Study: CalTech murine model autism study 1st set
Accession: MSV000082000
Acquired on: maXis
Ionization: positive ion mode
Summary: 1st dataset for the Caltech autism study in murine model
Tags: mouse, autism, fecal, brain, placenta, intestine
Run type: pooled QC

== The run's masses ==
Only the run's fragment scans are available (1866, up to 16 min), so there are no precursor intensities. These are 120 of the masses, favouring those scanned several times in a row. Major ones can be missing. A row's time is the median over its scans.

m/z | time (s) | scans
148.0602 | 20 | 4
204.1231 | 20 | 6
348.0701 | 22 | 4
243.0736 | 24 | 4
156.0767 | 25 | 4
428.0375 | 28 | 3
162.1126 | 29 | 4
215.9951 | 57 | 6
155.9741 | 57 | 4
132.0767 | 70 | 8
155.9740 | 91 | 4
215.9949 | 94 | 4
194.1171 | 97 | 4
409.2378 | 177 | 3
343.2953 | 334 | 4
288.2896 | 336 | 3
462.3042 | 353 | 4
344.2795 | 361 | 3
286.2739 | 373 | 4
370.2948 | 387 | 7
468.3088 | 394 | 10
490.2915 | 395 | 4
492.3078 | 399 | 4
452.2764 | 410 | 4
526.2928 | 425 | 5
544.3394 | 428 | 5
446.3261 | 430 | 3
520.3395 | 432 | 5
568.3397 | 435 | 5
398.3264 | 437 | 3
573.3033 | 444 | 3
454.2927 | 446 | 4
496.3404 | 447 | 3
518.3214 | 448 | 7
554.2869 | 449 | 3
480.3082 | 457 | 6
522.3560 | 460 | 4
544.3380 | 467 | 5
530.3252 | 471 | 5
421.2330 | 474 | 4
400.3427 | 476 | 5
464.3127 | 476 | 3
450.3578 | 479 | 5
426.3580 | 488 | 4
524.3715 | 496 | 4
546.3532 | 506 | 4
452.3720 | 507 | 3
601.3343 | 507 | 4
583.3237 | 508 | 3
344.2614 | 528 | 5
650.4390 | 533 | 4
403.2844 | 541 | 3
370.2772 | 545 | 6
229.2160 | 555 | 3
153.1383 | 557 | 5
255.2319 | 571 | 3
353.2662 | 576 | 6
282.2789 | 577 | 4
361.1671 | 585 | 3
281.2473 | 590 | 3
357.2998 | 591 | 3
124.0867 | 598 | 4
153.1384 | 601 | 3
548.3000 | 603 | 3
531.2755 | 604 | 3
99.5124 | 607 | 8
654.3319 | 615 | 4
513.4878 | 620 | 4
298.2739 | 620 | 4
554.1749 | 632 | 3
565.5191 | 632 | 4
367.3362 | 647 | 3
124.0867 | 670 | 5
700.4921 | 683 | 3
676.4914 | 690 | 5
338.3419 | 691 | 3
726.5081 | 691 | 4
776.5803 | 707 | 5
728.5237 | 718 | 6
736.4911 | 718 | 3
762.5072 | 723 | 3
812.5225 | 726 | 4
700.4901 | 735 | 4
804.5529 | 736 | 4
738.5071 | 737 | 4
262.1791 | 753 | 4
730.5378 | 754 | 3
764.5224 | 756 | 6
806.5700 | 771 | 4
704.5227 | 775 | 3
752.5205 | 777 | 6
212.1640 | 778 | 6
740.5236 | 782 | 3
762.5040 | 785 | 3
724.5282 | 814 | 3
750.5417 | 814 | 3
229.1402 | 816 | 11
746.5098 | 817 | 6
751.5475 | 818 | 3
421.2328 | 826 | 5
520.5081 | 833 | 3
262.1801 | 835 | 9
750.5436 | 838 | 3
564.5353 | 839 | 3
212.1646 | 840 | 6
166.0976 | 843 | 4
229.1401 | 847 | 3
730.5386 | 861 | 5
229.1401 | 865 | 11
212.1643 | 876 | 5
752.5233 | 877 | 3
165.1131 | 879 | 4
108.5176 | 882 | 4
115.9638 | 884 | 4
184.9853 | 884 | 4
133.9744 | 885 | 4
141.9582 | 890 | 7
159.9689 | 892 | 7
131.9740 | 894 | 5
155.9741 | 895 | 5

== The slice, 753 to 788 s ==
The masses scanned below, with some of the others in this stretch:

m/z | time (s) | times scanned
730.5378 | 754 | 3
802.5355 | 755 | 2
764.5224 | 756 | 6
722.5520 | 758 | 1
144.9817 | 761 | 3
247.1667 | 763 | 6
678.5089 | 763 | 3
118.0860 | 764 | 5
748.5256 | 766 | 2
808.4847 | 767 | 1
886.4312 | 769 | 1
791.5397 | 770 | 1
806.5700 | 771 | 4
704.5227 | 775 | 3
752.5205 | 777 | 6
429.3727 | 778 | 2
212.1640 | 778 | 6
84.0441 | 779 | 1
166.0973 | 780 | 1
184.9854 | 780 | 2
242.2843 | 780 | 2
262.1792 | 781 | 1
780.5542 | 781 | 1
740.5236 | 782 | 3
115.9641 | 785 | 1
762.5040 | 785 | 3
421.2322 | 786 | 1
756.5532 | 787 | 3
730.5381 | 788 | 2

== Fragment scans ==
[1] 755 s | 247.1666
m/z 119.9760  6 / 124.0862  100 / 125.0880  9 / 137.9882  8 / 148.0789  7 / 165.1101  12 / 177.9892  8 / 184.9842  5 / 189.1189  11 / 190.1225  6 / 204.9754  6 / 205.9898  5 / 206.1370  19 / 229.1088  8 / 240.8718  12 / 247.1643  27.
Ion formula probably C12H19N6+. This scan alone may not settle the call. Estimated probability 0.90.
Annotated peaks:
  247.1643 = precursor
  124.0862 = C6H10N3+

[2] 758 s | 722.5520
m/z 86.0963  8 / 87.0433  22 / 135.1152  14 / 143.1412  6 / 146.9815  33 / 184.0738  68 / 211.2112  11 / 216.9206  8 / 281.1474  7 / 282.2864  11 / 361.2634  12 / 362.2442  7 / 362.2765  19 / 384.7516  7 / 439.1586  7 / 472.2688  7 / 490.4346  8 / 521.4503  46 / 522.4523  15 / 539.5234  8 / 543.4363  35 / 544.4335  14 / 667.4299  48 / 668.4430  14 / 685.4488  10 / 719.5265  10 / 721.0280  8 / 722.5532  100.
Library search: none. No formula scored well.

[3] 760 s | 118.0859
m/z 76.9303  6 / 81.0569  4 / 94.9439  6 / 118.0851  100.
Ion formula probably C5H12NO2+.

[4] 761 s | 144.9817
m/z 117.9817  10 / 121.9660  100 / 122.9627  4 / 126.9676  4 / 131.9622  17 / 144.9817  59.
Reads as inorganic or metal-containing ion. Estimated probability 0.80.

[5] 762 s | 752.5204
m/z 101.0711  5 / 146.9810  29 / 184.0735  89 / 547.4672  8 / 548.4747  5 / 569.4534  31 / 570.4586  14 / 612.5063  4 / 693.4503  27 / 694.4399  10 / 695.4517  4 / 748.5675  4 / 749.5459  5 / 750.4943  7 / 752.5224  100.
Ion formula probably C42H75NO8P+. Estimated probability 0.50.
Annotated peaks:
  752.5224 = precursor
  694.4399 = C38H65NO8P+ loss of C4H10
  693.4503 = C39H66O8P+ loss of C3H9N
  184.0735 = C5H15NO4P+

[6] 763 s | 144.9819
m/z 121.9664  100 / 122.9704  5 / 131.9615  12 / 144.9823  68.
Reads as inorganic or metal-containing ion. Estimated probability 0.80.

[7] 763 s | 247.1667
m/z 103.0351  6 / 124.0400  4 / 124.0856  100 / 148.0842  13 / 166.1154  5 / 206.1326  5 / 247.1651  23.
Ion formula probably C12H19N6+. This scan alone may not settle the call.

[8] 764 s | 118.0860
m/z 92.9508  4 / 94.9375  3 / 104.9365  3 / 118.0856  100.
Composition C5H12NO2+; not identified further.

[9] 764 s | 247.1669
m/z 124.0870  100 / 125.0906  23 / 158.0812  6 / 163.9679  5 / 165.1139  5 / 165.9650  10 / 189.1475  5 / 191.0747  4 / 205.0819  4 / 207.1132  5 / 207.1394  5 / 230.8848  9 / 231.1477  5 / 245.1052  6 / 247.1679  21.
Ion formula probably C12H19N6+. This scan alone may not settle the call. Estimated probability 0.90.
Annotated peaks:
  247.1679 = precursor
  165.1139 = C8H13N4+ loss of C4H6N2
  124.0870 = C6H10N3+

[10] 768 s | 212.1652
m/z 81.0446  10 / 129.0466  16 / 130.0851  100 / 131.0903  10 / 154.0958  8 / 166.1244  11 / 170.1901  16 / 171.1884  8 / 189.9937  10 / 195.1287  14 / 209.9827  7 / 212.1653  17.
Composition C12H22NO2+; not identified further. This scan alone may not settle the call. Estimated probability 0.94.
Annotated peaks:
  212.1653 = precursor
  130.0851 = C6H12NO2+ loss of C6H10
Possible structures for C12H21NO2 [M+H]+ (probability):
  0.19 1-cyclohexylpiperidine-2-carboxylic acid, O=C(O)C1CCCCN1C1CCCCC1
  0.16 1-(cyclohexylamino)cyclopentane-1-carboxylic acid, O=C(O)C1(NC2CCCCC2)CCCC1
  0.04 cyclohexyl piperidine-2-carboxylate, O=C(OC1CCCCC1)C1CCCCN1
  0.61 none of these

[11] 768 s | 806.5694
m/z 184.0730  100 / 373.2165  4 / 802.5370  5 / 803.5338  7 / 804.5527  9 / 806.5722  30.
C46H81NO8P+; most likely C46H80NO8P as [M+H]+. No structure assigned. Estimated probability 0.85. Likely class: Glycerophospholipids.
Annotated peaks:
  806.5722 = precursor
  373.2165 = C26H29O2+
  184.0730 = C5H15NO4P+

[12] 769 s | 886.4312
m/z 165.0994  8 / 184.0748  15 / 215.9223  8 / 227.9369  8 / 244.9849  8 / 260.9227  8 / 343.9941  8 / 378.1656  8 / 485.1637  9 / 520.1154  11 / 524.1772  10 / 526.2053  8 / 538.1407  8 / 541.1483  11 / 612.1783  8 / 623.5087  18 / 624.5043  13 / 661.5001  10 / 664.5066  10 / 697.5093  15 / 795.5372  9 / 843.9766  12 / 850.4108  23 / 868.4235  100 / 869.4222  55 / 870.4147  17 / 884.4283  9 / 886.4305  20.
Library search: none. No formula scored well. Mass differences fit H2O to 868.4235, 2 H2O to 850.4108.

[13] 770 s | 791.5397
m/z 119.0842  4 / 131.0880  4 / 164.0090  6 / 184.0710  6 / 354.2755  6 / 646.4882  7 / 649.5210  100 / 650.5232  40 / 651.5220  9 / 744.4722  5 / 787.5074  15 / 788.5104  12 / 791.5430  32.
Ion formula probably C45H77NO8P+. The selected precursor is its M+1 isotope peak. Estimated probability 0.67.

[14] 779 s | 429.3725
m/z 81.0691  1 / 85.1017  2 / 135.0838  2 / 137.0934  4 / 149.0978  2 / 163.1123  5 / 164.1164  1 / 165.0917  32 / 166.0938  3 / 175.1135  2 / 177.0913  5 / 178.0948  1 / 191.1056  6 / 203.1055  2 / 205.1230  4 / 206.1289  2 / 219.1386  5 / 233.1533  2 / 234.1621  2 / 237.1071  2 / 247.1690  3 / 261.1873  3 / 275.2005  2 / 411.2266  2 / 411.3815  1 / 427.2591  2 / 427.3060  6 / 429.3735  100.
Composition C29H49O2+; not identified further. Estimated probability 0.98.
Annotated peaks:
  429.3735 = precursor
  275.2005 = C18H27O2+
  247.1690 = C16H23O2+
  233.1533 = C15H21O2+
  219.1386 = C14H19O2+
  205.1230 = C13H17O2+
  203.1055 = C13H15O2+
  191.1056 = C12H15O2+
  177.0913 = C11H13O2+
  165.0917 = C10H13O2+
  163.1123 = C11H15O+
  85.1017 = C6H13+
  81.0691 = C6H9+

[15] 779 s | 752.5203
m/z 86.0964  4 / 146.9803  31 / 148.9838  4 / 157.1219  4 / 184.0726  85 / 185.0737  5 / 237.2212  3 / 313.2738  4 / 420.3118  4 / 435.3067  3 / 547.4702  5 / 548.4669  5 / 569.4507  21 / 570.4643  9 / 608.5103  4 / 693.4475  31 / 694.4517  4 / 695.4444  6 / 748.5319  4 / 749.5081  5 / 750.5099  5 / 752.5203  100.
Ion formula probably C42H75NO8P+. Estimated probability 0.50.
Annotated peaks:
  752.5203 = precursor
  693.4475 = C39H66O8P+ loss of C3H9N
  548.4669 = C34H62NO4+
  547.4702 = C35H63O4+
  420.3118 = C25H42NO4+
  313.2738 = C19H37O3+
  237.2212 = C16H29O+
  184.0726 = C5H15NO4P+
  157.1219 = C9H17O2+
  86.0964 = C5H12N+

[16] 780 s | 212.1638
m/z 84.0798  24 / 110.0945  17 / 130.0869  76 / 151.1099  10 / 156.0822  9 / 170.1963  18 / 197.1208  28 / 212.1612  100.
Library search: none. No formula scored well.

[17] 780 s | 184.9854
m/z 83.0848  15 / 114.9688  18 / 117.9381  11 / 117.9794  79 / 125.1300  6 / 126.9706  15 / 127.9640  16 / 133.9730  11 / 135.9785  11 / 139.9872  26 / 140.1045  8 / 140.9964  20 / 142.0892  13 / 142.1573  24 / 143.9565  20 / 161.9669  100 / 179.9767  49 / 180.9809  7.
Reads as inorganic or metal-containing ion. This scan alone may not settle the call. Estimated probability 0.78.

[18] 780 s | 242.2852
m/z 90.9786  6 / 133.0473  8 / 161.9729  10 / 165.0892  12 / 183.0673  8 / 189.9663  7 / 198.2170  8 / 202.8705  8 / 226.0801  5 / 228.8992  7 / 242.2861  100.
Ion formula probably C16H36N+. This scan alone may not settle the call.

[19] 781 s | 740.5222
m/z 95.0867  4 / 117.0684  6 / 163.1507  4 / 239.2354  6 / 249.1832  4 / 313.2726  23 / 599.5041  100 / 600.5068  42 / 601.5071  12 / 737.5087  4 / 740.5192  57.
Lipid: PE 36:4 (C41H74NO8P, [M+H]+). Only the total of carbons and double bonds is known.
Annotated peaks:
  740.5192 = precursor
  599.5041 = C39H67O4+
  313.2726 = C19H37O3+
  249.1832 = C16H25O2+
  239.2354 = C16H31O+

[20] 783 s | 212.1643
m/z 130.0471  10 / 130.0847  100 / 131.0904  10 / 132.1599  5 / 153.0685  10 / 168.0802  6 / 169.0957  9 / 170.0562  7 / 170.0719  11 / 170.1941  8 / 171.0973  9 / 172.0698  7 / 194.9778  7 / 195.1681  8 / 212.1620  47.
Composition C12H22NO2+; not identified further. Much of the strong signal is not assigned to this ion.

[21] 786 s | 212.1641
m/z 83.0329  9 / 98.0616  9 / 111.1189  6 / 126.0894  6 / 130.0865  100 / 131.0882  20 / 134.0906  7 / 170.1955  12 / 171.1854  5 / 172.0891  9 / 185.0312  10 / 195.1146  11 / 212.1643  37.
C12H22NO2+; most likely C12H21NO2 as [M+H]+. No structure assigned. This scan alone may not settle the call. Estimated probability 0.81.
Annotated peaks:
  212.1643 = precursor
  130.0865 = C6H12NO2+ loss of C6H10
Possible structures for C12H21NO2 [M+H]+ (probability):
  0.13 1-(cyclohexylamino)cyclopentane-1-carboxylic acid, O=C(O)C1(NC2CCCCC2)CCCC1
  0.04 cyclohexyl piperidine-2-carboxylate, O=C(OC1CCCCC1)C1CCCCN1
  0.03 cyclohexyl piperidine-1-carboxylate, O=C(OC1CCCCC1)N1CCCCC1
  0.80 none of these

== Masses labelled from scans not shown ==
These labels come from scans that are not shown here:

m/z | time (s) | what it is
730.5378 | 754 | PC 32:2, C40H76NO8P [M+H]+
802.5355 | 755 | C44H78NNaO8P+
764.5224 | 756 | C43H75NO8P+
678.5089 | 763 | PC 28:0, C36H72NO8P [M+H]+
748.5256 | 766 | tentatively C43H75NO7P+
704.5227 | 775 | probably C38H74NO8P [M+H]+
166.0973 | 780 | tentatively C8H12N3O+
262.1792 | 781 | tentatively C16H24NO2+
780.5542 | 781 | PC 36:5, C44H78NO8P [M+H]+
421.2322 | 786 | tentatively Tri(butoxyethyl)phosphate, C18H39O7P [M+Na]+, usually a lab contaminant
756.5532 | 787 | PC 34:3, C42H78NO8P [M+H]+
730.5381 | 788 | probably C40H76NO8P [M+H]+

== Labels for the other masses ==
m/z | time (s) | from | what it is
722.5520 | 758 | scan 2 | not assigned
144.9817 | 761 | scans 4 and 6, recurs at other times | probably an inorganic or metal-containing ion (perhaps background, or a peak's tail)
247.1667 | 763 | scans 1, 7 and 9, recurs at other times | tentatively C12H19N6+ (perhaps background, or a peak's tail)
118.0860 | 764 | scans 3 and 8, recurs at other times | tentatively C5H12NO2+ (perhaps background, or a peak's tail)
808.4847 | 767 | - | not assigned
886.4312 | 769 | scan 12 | not assigned
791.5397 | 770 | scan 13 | perhaps an isotope peak of C45H77NO8P+
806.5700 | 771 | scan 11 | probably C46H80NO8P [M+H]+
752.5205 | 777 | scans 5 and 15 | tentatively C42H75NO8P+
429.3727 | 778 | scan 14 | C29H49O2+
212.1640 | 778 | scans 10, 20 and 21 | probably C12H21NO2 [M+H]+
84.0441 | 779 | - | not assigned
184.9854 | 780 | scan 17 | probably an inorganic or metal-containing ion
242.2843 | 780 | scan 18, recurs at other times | tentatively C16H36N+ (perhaps background, or a peak's tail)
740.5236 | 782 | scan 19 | PE 36:4, C41H74NO8P [M+H]+
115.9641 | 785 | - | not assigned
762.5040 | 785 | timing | probably [M+Na]+ of the molecule that gives 740.5236 (PE 36:4)

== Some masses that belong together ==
- At 782 s, 2 masses probably come from one molecule, PE 36:4 (C41H74NO8P): 740.5236 [M+H]+ and 762.5040 [M+Na]+.